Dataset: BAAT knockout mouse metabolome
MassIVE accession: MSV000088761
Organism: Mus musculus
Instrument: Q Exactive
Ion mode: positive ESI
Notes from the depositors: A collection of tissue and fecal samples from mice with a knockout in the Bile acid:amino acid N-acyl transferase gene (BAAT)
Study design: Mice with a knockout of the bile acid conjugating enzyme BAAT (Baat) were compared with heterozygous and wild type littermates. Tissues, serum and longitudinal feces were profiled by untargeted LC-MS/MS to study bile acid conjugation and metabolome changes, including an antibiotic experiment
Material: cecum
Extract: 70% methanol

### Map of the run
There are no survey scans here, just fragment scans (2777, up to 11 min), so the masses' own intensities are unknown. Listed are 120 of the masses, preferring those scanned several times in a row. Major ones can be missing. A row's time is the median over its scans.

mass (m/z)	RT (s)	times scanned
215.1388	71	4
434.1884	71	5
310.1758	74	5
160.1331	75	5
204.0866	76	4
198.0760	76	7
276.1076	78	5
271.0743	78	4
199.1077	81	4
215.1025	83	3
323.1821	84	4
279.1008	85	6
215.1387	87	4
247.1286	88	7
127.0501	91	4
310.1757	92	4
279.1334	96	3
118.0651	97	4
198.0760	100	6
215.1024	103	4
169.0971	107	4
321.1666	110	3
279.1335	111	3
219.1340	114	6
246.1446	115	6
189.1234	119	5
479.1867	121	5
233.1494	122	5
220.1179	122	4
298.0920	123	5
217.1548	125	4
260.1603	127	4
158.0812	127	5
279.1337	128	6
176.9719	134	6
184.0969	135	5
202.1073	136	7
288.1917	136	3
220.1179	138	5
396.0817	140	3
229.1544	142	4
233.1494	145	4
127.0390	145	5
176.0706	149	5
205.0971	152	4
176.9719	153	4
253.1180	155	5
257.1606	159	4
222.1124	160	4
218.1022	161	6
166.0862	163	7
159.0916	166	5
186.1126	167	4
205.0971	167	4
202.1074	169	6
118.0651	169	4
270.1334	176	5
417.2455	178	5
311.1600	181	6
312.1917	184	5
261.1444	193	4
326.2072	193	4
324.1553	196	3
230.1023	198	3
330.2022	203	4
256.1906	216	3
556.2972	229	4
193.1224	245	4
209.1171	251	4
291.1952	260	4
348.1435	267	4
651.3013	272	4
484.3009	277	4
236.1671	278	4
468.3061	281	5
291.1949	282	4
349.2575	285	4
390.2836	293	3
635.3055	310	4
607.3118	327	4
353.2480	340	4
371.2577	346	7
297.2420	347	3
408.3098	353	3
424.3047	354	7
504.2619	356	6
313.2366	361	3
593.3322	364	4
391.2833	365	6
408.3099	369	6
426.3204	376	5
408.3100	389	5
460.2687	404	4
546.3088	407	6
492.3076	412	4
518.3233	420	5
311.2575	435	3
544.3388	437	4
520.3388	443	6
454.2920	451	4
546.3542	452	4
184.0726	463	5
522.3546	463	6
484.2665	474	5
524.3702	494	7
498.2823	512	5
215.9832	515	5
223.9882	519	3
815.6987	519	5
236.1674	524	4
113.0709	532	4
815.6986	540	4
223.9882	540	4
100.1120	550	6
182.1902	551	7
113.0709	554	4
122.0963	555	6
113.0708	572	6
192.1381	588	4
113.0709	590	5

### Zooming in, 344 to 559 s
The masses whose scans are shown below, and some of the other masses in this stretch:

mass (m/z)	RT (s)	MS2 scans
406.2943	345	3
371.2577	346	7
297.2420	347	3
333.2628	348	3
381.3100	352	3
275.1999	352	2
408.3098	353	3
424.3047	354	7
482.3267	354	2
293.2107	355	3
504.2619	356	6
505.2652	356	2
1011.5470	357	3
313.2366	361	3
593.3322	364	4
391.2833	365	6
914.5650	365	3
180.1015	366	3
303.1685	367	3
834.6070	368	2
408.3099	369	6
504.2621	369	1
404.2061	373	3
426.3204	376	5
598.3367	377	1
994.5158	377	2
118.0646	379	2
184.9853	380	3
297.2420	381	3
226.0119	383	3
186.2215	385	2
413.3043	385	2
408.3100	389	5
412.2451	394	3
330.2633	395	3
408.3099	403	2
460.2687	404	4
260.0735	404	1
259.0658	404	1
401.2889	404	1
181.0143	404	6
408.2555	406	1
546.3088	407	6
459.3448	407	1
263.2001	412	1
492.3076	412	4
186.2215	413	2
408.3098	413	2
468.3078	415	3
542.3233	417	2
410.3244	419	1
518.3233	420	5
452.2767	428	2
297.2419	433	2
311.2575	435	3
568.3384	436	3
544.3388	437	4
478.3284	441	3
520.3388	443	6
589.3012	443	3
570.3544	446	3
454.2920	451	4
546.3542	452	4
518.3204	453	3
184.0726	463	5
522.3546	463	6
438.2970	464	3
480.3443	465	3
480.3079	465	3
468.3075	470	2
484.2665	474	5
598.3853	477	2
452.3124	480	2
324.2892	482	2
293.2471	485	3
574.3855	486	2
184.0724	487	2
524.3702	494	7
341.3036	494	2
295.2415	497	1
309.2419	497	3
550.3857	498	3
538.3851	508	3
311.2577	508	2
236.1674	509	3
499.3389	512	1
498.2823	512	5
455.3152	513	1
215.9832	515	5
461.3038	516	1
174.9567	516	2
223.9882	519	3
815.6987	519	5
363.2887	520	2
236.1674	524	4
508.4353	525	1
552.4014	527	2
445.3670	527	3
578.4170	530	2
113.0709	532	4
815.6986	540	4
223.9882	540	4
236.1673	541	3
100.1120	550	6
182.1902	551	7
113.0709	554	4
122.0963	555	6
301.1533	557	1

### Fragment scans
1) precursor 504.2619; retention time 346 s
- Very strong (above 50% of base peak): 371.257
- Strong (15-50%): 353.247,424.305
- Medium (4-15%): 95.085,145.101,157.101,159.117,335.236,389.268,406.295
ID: Composition C24H42NO8S+; not identified further.

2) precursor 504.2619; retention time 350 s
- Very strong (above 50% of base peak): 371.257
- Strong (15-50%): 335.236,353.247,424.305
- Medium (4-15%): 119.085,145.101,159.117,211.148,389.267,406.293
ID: Composition C24H42NO8S+; not identified further.

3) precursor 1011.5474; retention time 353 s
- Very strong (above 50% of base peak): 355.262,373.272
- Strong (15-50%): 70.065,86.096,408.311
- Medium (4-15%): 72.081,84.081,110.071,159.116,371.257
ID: By mass alone: 159.116 C12H15+, 110.071 C5H8N3+, 86.096 C5H12N+, 84.081 C5H10N+, 72.081 C4H10N+, 70.065 C4H8N+. Formula: undetermined. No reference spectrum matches.

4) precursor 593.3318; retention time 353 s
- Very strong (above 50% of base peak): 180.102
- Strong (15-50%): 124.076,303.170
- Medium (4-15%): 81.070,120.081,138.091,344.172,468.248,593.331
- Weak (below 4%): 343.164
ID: Likely Urobilinogen, CCC1=C(C)C(Cc2[nH]c(Cc3[nH]c(CC4NC(=O)C(C)=C4CC)c(C)c3CCC(=O)O)c(CCC(=O)O)c2C)NC1=O (C33H44N4O6, [M+H]+). Estimated probability 0.71.
Candidates for C33H44N4O6 [M+H]+, with the chance of each: Urobilinogen, CCC1=C(C)C(Cc2[nH]c(Cc3[nH]c(CC4NC(=O)C(C)=C4CC)c(C)c3CCC(=O)O)c(CCC(=O)O)c2C)NC1=O 71%; CCC1=C(C)C(Cc2[nH]c(Cc3[nH]c(CC4NC(=O)C(CC)=C4C)c(C)c3CCC(=O)O)c(CCC(=O)O)c2C)NC1=O 6%; other 23%
Peak assignments: 593.331 precursor; 468.248 C26H34N3O5+ (loss of C7H11NO); 303.170 C17H23N2O3+; 180.102 C10H14NO2+; 138.091 C8H12NO+; 124.076 C7H10NO+; 120.081 C8H10N+; 81.070 C6H9+

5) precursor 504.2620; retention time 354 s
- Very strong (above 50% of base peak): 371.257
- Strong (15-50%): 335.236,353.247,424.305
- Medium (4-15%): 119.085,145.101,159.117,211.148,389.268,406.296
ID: Composition C24H42NO8S+; not identified further.

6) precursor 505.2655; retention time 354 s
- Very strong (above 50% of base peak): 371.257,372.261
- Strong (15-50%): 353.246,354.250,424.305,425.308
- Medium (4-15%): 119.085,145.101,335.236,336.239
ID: Composition C24H42NO8S+; not identified further. What was isolated is the M+1 isotope of that ion.

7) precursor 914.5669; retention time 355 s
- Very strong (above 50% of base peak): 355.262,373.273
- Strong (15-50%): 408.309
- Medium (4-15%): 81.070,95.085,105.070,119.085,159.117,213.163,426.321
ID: By mass alone: 159.117 C12H15+, 119.085 C9H11+, 105.070 C8H9+, 95.085 C7H11+, 81.070 C6H9+. Formula: undetermined. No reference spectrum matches.

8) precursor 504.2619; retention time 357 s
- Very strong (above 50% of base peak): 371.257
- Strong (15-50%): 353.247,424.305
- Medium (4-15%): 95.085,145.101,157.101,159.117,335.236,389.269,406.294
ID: Composition C24H42NO8S+; not identified further.

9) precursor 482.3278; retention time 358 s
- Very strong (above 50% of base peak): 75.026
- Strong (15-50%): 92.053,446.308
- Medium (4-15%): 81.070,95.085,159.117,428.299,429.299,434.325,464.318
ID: Likely formula C27H47NO4S ([M+H]+, ion C27H48NO4S+). This scan alone may not settle the call. Estimated probability 0.75.
Candidates for C27H47NO4S [M+H]+, with the chance of each: CSCCNC(=O)CCC(C)C1CCC2C3C(O)CC4CC(O)CCC4(C)C3CC(O)C12C 29%; CSCCNC(=O)CCC(C)C1CCC2C3C(O)C(O)C4CC(O)CCC4(C)C3CCC12C 10%; other 61%
Peak assignments: 464.318 C27H46NO3S+ (loss of H2O); 446.308 C27H44NO2S+ (loss of 2 H2O); 434.325 C26H44NO4+ (loss of CH4S); 428.299 C27H42NOS+ (loss of 3 H2O); 159.117 C12H15+; 95.085 C7H11+; 92.053 C3H10NS+; 81.070 C6H9+; 75.026 C3H7S+

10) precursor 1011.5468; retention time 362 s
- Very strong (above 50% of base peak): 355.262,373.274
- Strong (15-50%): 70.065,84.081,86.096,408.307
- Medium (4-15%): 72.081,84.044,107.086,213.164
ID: By mass alone: 107.086 C8H11+, 86.096 C5H12N+, 84.081 C5H10N+, 84.044 C4H6NO+, 72.081 C4H10N+, 70.065 C4H8N+. Formula: undetermined. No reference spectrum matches.

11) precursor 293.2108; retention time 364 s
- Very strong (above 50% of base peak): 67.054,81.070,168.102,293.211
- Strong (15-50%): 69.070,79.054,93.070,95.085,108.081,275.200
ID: Composition C18H29O3+; not identified further. Estimated probability 1.00. Likely class: Fatty Acyls.
Peak assignments: 293.211 precursor; 275.200 C18H27O2+ (loss of H2O); 95.085 C7H11+ (loss of C11H18O3); 93.070 C7H9+; 81.070 C6H9+; 79.054 C6H7+; 69.070 C5H9+; 67.054 C5H7+

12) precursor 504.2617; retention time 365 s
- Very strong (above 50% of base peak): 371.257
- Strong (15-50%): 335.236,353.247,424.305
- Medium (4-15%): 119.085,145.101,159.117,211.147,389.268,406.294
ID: Composition C24H42NO8S+; not identified further.

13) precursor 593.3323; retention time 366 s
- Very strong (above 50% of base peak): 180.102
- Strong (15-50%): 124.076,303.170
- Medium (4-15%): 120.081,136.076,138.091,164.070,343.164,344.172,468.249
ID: Likely Urobilinogen, CCC1=C(C)C(Cc2[nH]c(Cc3[nH]c(CC4NC(=O)C(C)=C4CC)c(C)c3CCC(=O)O)c(CCC(=O)O)c2C)NC1=O (C33H44N4O6, [M+H]+). Estimated probability 0.71. Likely class: Tetrapyrroles and derivatives.
Candidates for C33H44N4O6 [M+H]+, with the chance of each: Urobilinogen, CCC1=C(C)C(Cc2[nH]c(Cc3[nH]c(CC4NC(=O)C(C)=C4CC)c(C)c3CCC(=O)O)c(CCC(=O)O)c2C)NC1=O 71%; CCC1=C(C)C(Cc2[nH]c(Cc3[nH]c(CC4NC(=O)C(CC)=C4C)c(C)c3CCC(=O)O)c(CCC(=O)O)c2C)NC1=O 6%; other 23%
Peak assignments: 468.249 C26H34N3O5+ (loss of C7H11NO); 343.164 C19H23N2O4+; 303.170 C17H23N2O3+; 180.102 C10H14NO2+; 164.070 C9H10NO2+; 138.091 C8H12NO+; 136.076 C8H10NO+; 124.076 C7H10NO+; 120.081 C8H10N+

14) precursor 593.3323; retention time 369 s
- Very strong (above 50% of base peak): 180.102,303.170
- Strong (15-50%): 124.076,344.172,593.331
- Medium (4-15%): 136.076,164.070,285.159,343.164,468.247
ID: Likely Urobilinogen, CCC1=C(C)C(Cc2[nH]c(Cc3[nH]c(CC4NC(=O)C(C)=C4CC)c(C)c3CCC(=O)O)c(CCC(=O)O)c2C)NC1=O (C33H44N4O6, [M+H]+). Estimated probability 0.71. Likely class: Tetrapyrroles and derivatives.
Candidates for C33H44N4O6 [M+H]+, with the chance of each: Urobilinogen, CCC1=C(C)C(Cc2[nH]c(Cc3[nH]c(CC4NC(=O)C(C)=C4CC)c(C)c3CCC(=O)O)c(CCC(=O)O)c2C)NC1=O 71%; CCC1=C(C)C(Cc2[nH]c(Cc3[nH]c(CC4NC(=O)C(CC)=C4C)c(C)c3CCC(=O)O)c(CCC(=O)O)c2C)NC1=O 6%; other 23%
Peak assignments: 593.331 precursor; 468.247 C26H34N3O5+ (loss of C7H11NO); 344.172 C19H24N2O4+•; 343.164 C19H23N2O4+; 303.170 C17H23N2O3+; 285.159 C17H21N2O2+; 180.102 C10H14NO2+; 164.070 C9H10NO2+; 136.076 C8H10NO+; 124.076 C7H10NO+

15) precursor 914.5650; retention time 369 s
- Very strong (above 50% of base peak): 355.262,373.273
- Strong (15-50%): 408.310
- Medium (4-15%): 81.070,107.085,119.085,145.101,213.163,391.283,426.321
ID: By mass alone: 145.101 C11H13+, 119.085 C9H11+, 107.085 C8H11+, 81.070 C6H9+. Formula: undetermined. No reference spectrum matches.

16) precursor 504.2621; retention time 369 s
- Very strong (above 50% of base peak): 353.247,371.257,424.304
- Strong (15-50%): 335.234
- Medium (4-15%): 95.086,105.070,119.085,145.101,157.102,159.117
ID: Composition C24H42NO8S+; not identified further.

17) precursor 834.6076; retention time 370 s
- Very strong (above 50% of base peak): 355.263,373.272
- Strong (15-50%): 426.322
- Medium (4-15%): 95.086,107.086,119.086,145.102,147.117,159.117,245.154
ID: Tentatively cholic acid, CC(CCC(=O)O)C1CCC2C3C(O)CC4CC(O)CCC4(C)C3CC(O)C12C (C24H40O5, [2M+NH4]+). Estimated probability 0.53. Likely class: Steroids and steroid derivatives. This ion alone may not settle the call.
Peak assignments: 426.322 C24H44NO5+; 373.272 C24H37O3+; 355.263 C24H35O2+; 245.154 C16H21O2+; 159.117 C12H15+; 147.117 C11H15+; 145.102 C11H13+; 119.086 C9H11+; 107.086 C8H11+; 95.086 C7H11+

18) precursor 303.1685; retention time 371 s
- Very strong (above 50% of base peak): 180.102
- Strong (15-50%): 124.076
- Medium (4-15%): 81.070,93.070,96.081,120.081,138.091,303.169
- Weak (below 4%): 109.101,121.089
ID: Best ion formula, uncertain: C17H23N2O3+. Estimated probability 0.75.
Peak assignments: 303.169 precursor; 180.102 C10H14NO2+ (loss of C7H9NO); 138.091 C8H12NO+ (loss of C9H11NO2); 124.076 C7H10NO+ (loss of C10H13NO2); 120.081 C8H10N+ (loss of C9H13NO3); 96.081 C6H10N+; 93.070 C7H9+; 81.070 C6H9+

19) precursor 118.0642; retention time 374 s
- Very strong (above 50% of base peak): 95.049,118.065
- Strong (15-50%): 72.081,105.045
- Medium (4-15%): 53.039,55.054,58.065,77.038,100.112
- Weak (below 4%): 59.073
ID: By mass alone: 77.038 C6H5+, 55.054 C4H7+, 53.039 C4H5+. Formula: undetermined. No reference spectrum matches.

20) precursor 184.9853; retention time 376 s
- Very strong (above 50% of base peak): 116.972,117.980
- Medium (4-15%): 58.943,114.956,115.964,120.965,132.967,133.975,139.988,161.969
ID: Reads as inorganic or metal-containing ion. Estimated probability 0.80.

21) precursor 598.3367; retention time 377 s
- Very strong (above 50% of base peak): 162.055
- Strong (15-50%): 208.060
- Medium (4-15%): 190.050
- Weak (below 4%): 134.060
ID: Formula candidates: C34H48NO8+ 0.84. Assuming C34H48NO8+: peaks explained: 208.060 C10H10NO4+, 190.050 C10H8NO3+, 162.055 C9H8NO2+. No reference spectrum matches.

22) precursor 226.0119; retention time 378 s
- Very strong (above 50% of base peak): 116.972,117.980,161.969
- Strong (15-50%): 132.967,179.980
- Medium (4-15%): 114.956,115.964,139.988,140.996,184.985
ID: Reads as inorganic or metal-containing ion. Estimated probability 0.80.

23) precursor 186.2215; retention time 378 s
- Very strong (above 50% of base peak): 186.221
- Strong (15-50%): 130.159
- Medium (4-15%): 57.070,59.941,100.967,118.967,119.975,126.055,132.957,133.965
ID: Composition C12H28N+; not identified further.

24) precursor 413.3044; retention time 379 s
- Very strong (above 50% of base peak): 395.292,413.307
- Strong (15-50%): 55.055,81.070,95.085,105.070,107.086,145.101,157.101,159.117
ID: Likely formula C27H44O5 ([M+H-2H2O]+, ion C27H41O3+). Estimated probability 0.75.
Peak assignments: 413.307 precursor; 159.117 C12H15+; 157.101 C12H13+; 145.101 C11H13+; 107.086 C8H11+; 105.070 C8H9+; 95.085 C7H11+; 81.070 C6H9+; 55.055 C4H7+

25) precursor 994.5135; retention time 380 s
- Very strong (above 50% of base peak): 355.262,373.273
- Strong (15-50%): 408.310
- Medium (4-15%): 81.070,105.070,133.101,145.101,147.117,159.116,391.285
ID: By mass alone: 159.116 C12H15+, 147.117 C11H15+, 145.101 C11H13+, 133.101 C10H13+, 105.070 C8H9+, 81.070 C6H9+. Formula: undetermined. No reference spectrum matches.

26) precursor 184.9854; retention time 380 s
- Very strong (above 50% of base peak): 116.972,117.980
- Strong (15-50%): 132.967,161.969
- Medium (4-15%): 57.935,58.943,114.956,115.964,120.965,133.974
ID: Reads as inorganic or metal-containing ion. Estimated probability 0.80.

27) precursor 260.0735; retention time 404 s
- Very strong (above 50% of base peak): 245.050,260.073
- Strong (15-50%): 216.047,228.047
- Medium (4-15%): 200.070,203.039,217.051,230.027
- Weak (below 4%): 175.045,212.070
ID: Likely formula C14H13NO2S ([M+H]+, ion C14H14NO2S+). Estimated probability 0.86.
Peak assignments: 260.073 precursor; 245.050 C13H11NO2S+•; 230.027 C12H8NO2S+ (loss of C2H6); 228.047 C13H10NOS+ (loss of CH4O); 216.047 C12H10NOS+ (loss of C2H4O); 203.039 C11H9NOS+•; 200.070 C12H10NO2+ (loss of C2H4S)

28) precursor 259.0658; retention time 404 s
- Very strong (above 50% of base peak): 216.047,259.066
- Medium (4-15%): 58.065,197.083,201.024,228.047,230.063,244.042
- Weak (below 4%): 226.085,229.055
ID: By mass alone: 58.065 C3H8N+. Formula candidates: C11H16ClN2OS+ 0.38; C10H16N2O2PS+ 0.12. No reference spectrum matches.

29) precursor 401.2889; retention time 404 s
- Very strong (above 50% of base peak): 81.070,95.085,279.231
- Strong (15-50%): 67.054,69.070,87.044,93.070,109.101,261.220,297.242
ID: Best ion formula, uncertain: C22H41O6+. Estimated probability 0.69.
Peak assignments: 297.242 C18H33O3+ (loss of C4H8O3); 279.231 C18H31O2+ (loss of C4H10O4); 109.101 C8H13+; 95.085 C7H11+; 93.070 C7H9+; 87.044 C4H7O2+; 81.070 C6H9+; 69.070 C5H9+; 67.054 C5H7+

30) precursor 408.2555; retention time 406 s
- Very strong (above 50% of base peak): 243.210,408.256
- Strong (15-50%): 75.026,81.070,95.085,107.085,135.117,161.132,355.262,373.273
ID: By mass alone: 161.132 C12H17+, 135.117 C10H15+, 107.085 C8H11+, 95.085 C7H11+, 81.070 C6H9+. Formula: undetermined. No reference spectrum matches.

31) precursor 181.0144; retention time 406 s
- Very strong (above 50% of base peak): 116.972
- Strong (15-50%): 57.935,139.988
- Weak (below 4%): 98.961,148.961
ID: Reads as inorganic or metal-containing ion. Estimated probability 0.80.

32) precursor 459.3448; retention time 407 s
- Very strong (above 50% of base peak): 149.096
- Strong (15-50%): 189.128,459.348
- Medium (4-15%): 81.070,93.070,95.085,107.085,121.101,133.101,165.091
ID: Best ion formula, uncertain: C29H47O4+. This scan alone may not settle the call. Estimated probability 0.74.
Peak assignments: 459.348 precursor; 189.128 C13H17O+; 165.091 C10H13O2+; 149.096 C10H13O+; 133.101 C10H13+; 121.101 C9H13+; 107.085 C8H11+; 95.085 C7H11+; 93.070 C7H9+; 81.070 C6H9+

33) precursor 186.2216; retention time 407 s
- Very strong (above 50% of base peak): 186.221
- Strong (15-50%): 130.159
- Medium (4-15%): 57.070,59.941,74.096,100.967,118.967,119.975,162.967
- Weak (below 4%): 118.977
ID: Composition C12H28N+; not identified further.

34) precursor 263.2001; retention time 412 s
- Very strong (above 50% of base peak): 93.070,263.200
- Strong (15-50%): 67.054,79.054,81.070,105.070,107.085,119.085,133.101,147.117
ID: A weak lead: FA 17:3;O, C17H28O3, [M+H-H2O]+. Estimated probability 0.67.
Peak assignments: 263.200 precursor; 147.117 C11H15+ (loss of C6H12O2); 133.101 C10H13+ (loss of C7H14O2); 119.085 C9H11+ (loss of C8H16O2); 107.085 C8H11+ (loss of C9H16O2); 105.070 C8H9+ (loss of C9H18O2); 93.070 C7H9+ (loss of C10H18O2); 81.070 C6H9+ (loss of C11H18O2); 79.054 C6H7+ (loss of C11H20O2); 67.054 C5H7+ (loss of C12H20O2)

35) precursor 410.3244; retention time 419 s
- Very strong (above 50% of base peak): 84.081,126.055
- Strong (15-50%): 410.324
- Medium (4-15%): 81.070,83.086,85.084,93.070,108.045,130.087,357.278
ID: Best ion formula, uncertain: C24H44NO4+. This scan alone may not settle the call. Estimated probability 0.73.
Peak assignments: 410.324 precursor; 357.278 C24H37O2+ (loss of 2 H2O + NH3); 130.087 C6H12NO2+; 126.055 C6H8NO2+; 108.045 C6H6NO+; 93.070 C7H9+; 84.081 C5H10N+; 83.086 C6H11+; 81.070 C6H9+

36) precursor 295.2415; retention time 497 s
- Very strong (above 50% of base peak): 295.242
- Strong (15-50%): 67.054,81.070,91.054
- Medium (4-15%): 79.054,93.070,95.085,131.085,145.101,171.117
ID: Best ion formula, uncertain: C22H31+. Estimated probability 0.82.
Peak assignments: 295.242 precursor; 171.117 C13H15+ (loss of C9H16); 145.101 C11H13+ (loss of C11H18); 131.085 C10H11+ (loss of C12H20); 95.085 C7H11+; 93.070 C7H9+; 91.054 C7H7+; 81.070 C6H9+; 79.054 C6H7+; 67.054 C5H7+

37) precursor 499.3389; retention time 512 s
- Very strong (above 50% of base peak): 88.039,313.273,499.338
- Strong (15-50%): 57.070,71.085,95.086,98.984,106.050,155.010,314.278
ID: Best ion formula, uncertain: C29H48NaO5+. This spectrum alone may not be enough to confirm it. Estimated probability 0.65.
Candidates for C29H48O5 [M+Na]+, with the chance of each: CC1=C(C)C(=O)C(CCC(C)(O)CCCC(C)CCCC(C)CCCC(C)C(=O)O)=C(C)C1=O 15%; Cc1c(C)c2c(c(C)c1O)CCC(C)(CCCC(C)CCCC(C)(O)CCCC(C)C(=O)O)O2 (in silico) 6%; other 79%
Peak assignments: 499.338 precursor; 313.273 C19H37O3+ (loss of C10H11NaO2); 95.086 C7H11+; 71.085 C5H11+; 57.070 C4H9+

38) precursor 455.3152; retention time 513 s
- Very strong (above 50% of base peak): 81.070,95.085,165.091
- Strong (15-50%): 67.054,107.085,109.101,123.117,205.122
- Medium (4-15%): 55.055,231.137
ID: Tentatively 13'-carboxy-alpha-tocotrienol, CC(=CCCC(C)=CCCC1(C)CCc2c(C)c(O)c(C)c(C)c2O1)CCC=C(C)C(=O)O or a related isomer (C29H42O4, [M+H]+). Estimated probability 0.51. Likely class: Prenol lipids.
Candidates for C29H42O4 [M+H]+, with the chance of each: 13'-carboxy-alpha-tocotrienol, CC(=CCCC(C)=CCCC1(C)CCc2c(C)c(O)c(C)c(C)c2O1)CCC=C(C)C(=O)O 36%; CC(=CCCC1(C)CCc2cc(O)c(C)c(C)c2O1)CCC=C(C)CC(C)C=C(C)C(=O)O 7%; other 57%
Peak assignments: 231.137 C15H19O2+; 205.122 C13H17O2+; 165.091 C10H13O2+; 123.117 C9H15+; 109.101 C8H13+; 107.085 C8H11+; 95.085 C7H11+; 81.070 C6H9+; 67.054 C5H7+; 55.055 C4H7+

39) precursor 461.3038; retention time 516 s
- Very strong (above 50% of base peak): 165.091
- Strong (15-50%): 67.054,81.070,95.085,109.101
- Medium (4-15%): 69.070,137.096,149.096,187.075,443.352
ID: Formula candidates: C31H41O3+ 0.79. Assuming C31H41O3+: assigned ions: 187.075 C12H11O2+, 165.091 C10H13O2+, 149.096 C10H13O+, 137.096 C9H13O+, 109.101 C8H13+, 95.085 C7H11+, 81.070 C6H9+, 69.070 C5H9+, 67.054 C5H7+. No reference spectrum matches.

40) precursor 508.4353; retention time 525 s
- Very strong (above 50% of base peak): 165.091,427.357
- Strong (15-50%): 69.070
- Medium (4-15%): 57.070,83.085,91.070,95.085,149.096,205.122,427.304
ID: Best ion formula, uncertain: C31H58NO4+. Estimated probability 0.55.
Peak assignments: 427.357 C29H47O2+; 205.122 C13H17O2+; 165.091 C10H13O2+; 149.096 C10H13O+; 95.085 C7H11+; 83.085 C6H11+; 69.070 C5H9+; 57.070 C4H9+

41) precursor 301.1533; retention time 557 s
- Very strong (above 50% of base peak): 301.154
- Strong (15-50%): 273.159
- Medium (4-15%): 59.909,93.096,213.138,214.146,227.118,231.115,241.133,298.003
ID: Neutral losses: CO to 273.159, C2H4O2 to 241.133. Formula candidates: C17H21N2O3+ 0.37; C13H27NaO4P+ 0.09. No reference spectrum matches.

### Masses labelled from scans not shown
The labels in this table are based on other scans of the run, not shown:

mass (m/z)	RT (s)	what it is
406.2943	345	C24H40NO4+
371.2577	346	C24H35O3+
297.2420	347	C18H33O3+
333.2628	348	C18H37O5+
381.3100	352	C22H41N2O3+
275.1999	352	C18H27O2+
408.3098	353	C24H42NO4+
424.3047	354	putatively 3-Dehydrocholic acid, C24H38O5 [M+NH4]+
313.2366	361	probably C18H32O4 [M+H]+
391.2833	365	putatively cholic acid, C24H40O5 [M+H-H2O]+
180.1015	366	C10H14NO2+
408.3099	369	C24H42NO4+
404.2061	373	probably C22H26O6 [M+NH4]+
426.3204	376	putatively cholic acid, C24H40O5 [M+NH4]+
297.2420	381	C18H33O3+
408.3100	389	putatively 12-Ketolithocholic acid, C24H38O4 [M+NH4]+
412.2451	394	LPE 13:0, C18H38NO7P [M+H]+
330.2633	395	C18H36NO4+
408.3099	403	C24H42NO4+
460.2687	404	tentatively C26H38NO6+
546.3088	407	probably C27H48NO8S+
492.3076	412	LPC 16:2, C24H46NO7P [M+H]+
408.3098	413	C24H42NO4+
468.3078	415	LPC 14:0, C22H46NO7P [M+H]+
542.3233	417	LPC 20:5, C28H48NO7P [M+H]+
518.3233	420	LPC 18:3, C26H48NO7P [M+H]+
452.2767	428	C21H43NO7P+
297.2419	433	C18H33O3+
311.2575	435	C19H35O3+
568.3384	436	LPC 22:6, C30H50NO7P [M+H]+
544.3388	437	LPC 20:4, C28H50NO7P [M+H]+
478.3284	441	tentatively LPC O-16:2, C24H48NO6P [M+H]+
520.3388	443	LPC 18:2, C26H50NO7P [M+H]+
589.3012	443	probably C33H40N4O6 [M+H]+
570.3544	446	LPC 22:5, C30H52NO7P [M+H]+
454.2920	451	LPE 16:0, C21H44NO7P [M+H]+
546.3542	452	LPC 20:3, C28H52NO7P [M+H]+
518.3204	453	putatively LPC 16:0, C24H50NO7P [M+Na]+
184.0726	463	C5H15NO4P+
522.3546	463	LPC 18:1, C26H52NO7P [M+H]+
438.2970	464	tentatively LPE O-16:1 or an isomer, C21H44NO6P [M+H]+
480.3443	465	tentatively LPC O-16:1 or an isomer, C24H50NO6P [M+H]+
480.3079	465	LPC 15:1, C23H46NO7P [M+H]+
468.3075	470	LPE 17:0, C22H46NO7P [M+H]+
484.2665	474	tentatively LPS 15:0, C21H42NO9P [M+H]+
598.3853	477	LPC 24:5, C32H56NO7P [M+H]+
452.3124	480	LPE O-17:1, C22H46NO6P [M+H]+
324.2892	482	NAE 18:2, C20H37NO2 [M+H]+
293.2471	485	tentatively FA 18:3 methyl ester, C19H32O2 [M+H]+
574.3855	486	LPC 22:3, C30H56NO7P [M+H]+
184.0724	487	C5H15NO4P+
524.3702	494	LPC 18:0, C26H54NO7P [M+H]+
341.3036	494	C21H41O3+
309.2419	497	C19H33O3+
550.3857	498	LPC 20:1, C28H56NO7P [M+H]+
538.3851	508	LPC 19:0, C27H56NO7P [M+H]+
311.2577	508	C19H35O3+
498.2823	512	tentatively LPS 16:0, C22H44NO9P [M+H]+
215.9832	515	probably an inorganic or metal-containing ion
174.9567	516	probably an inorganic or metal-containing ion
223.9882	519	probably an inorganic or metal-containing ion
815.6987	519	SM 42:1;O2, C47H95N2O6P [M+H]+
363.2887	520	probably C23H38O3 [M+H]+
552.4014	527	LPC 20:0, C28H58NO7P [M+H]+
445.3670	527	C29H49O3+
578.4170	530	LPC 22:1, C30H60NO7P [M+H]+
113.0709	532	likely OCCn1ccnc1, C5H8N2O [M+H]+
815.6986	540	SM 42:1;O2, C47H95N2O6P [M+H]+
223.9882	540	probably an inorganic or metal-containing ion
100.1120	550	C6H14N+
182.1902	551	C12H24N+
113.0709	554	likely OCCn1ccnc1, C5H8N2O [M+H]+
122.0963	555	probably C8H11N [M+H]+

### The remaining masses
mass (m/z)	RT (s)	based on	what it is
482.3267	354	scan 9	probably C27H47NO4S [M+H]+
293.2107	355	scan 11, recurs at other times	C18H29O3+ (perhaps background, or a peak's tail)
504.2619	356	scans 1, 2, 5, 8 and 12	probably C24H42NO8S+
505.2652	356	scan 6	perhaps an isotope peak of C24H42NO8S+
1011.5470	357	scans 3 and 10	not assigned
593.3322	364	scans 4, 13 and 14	likely Urobilinogen, C33H44N4O6 [M+H]+
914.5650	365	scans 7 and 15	not assigned
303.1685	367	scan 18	tentatively C17H23N2O3+
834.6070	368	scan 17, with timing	probably [2M+NH4]+ of the molecule that gives 391.2833 (putatively cholic acid)
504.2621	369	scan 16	probably C24H42NO8S+
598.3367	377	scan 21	not assigned
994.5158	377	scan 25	not assigned
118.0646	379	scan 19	not assigned
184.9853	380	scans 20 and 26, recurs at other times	probably an inorganic or metal-containing ion (perhaps background, or a peak's tail)
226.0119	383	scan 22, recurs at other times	probably an inorganic or metal-containing ion (perhaps background, or a peak's tail)
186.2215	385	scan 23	probably C12H28N+
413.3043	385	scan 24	probably C27H44O5 [M+H-2H2O]+
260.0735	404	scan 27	probably C14H13NO2S [M+H]+
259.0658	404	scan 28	not assigned
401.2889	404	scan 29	tentatively C22H41O6+
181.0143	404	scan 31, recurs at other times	probably an inorganic or metal-containing ion (perhaps background, or a peak's tail)
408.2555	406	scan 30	not assigned
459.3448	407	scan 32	tentatively C29H47O4+
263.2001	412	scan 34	tentatively FA 17:3;O, C17H28O3 [M+H-H2O]+
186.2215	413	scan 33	probably C12H28N+
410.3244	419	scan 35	tentatively C24H44NO4+
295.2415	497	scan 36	tentatively C22H31+
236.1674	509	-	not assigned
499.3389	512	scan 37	tentatively C29H48NaO5+
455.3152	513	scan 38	tentatively 13'-carboxy-alpha-tocotrienol or an isomer, C29H42O4 [M+H]+
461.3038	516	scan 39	not assigned
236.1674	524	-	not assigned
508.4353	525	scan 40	tentatively C31H58NO4+
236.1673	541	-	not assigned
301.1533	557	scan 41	not assigned

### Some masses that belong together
- At 365 s, 2 masses probably come from one molecule, putatively cholic acid (C24H40O5): 391.2833 [M+H-H2O]+ and 834.6070 [2M+NH4]+.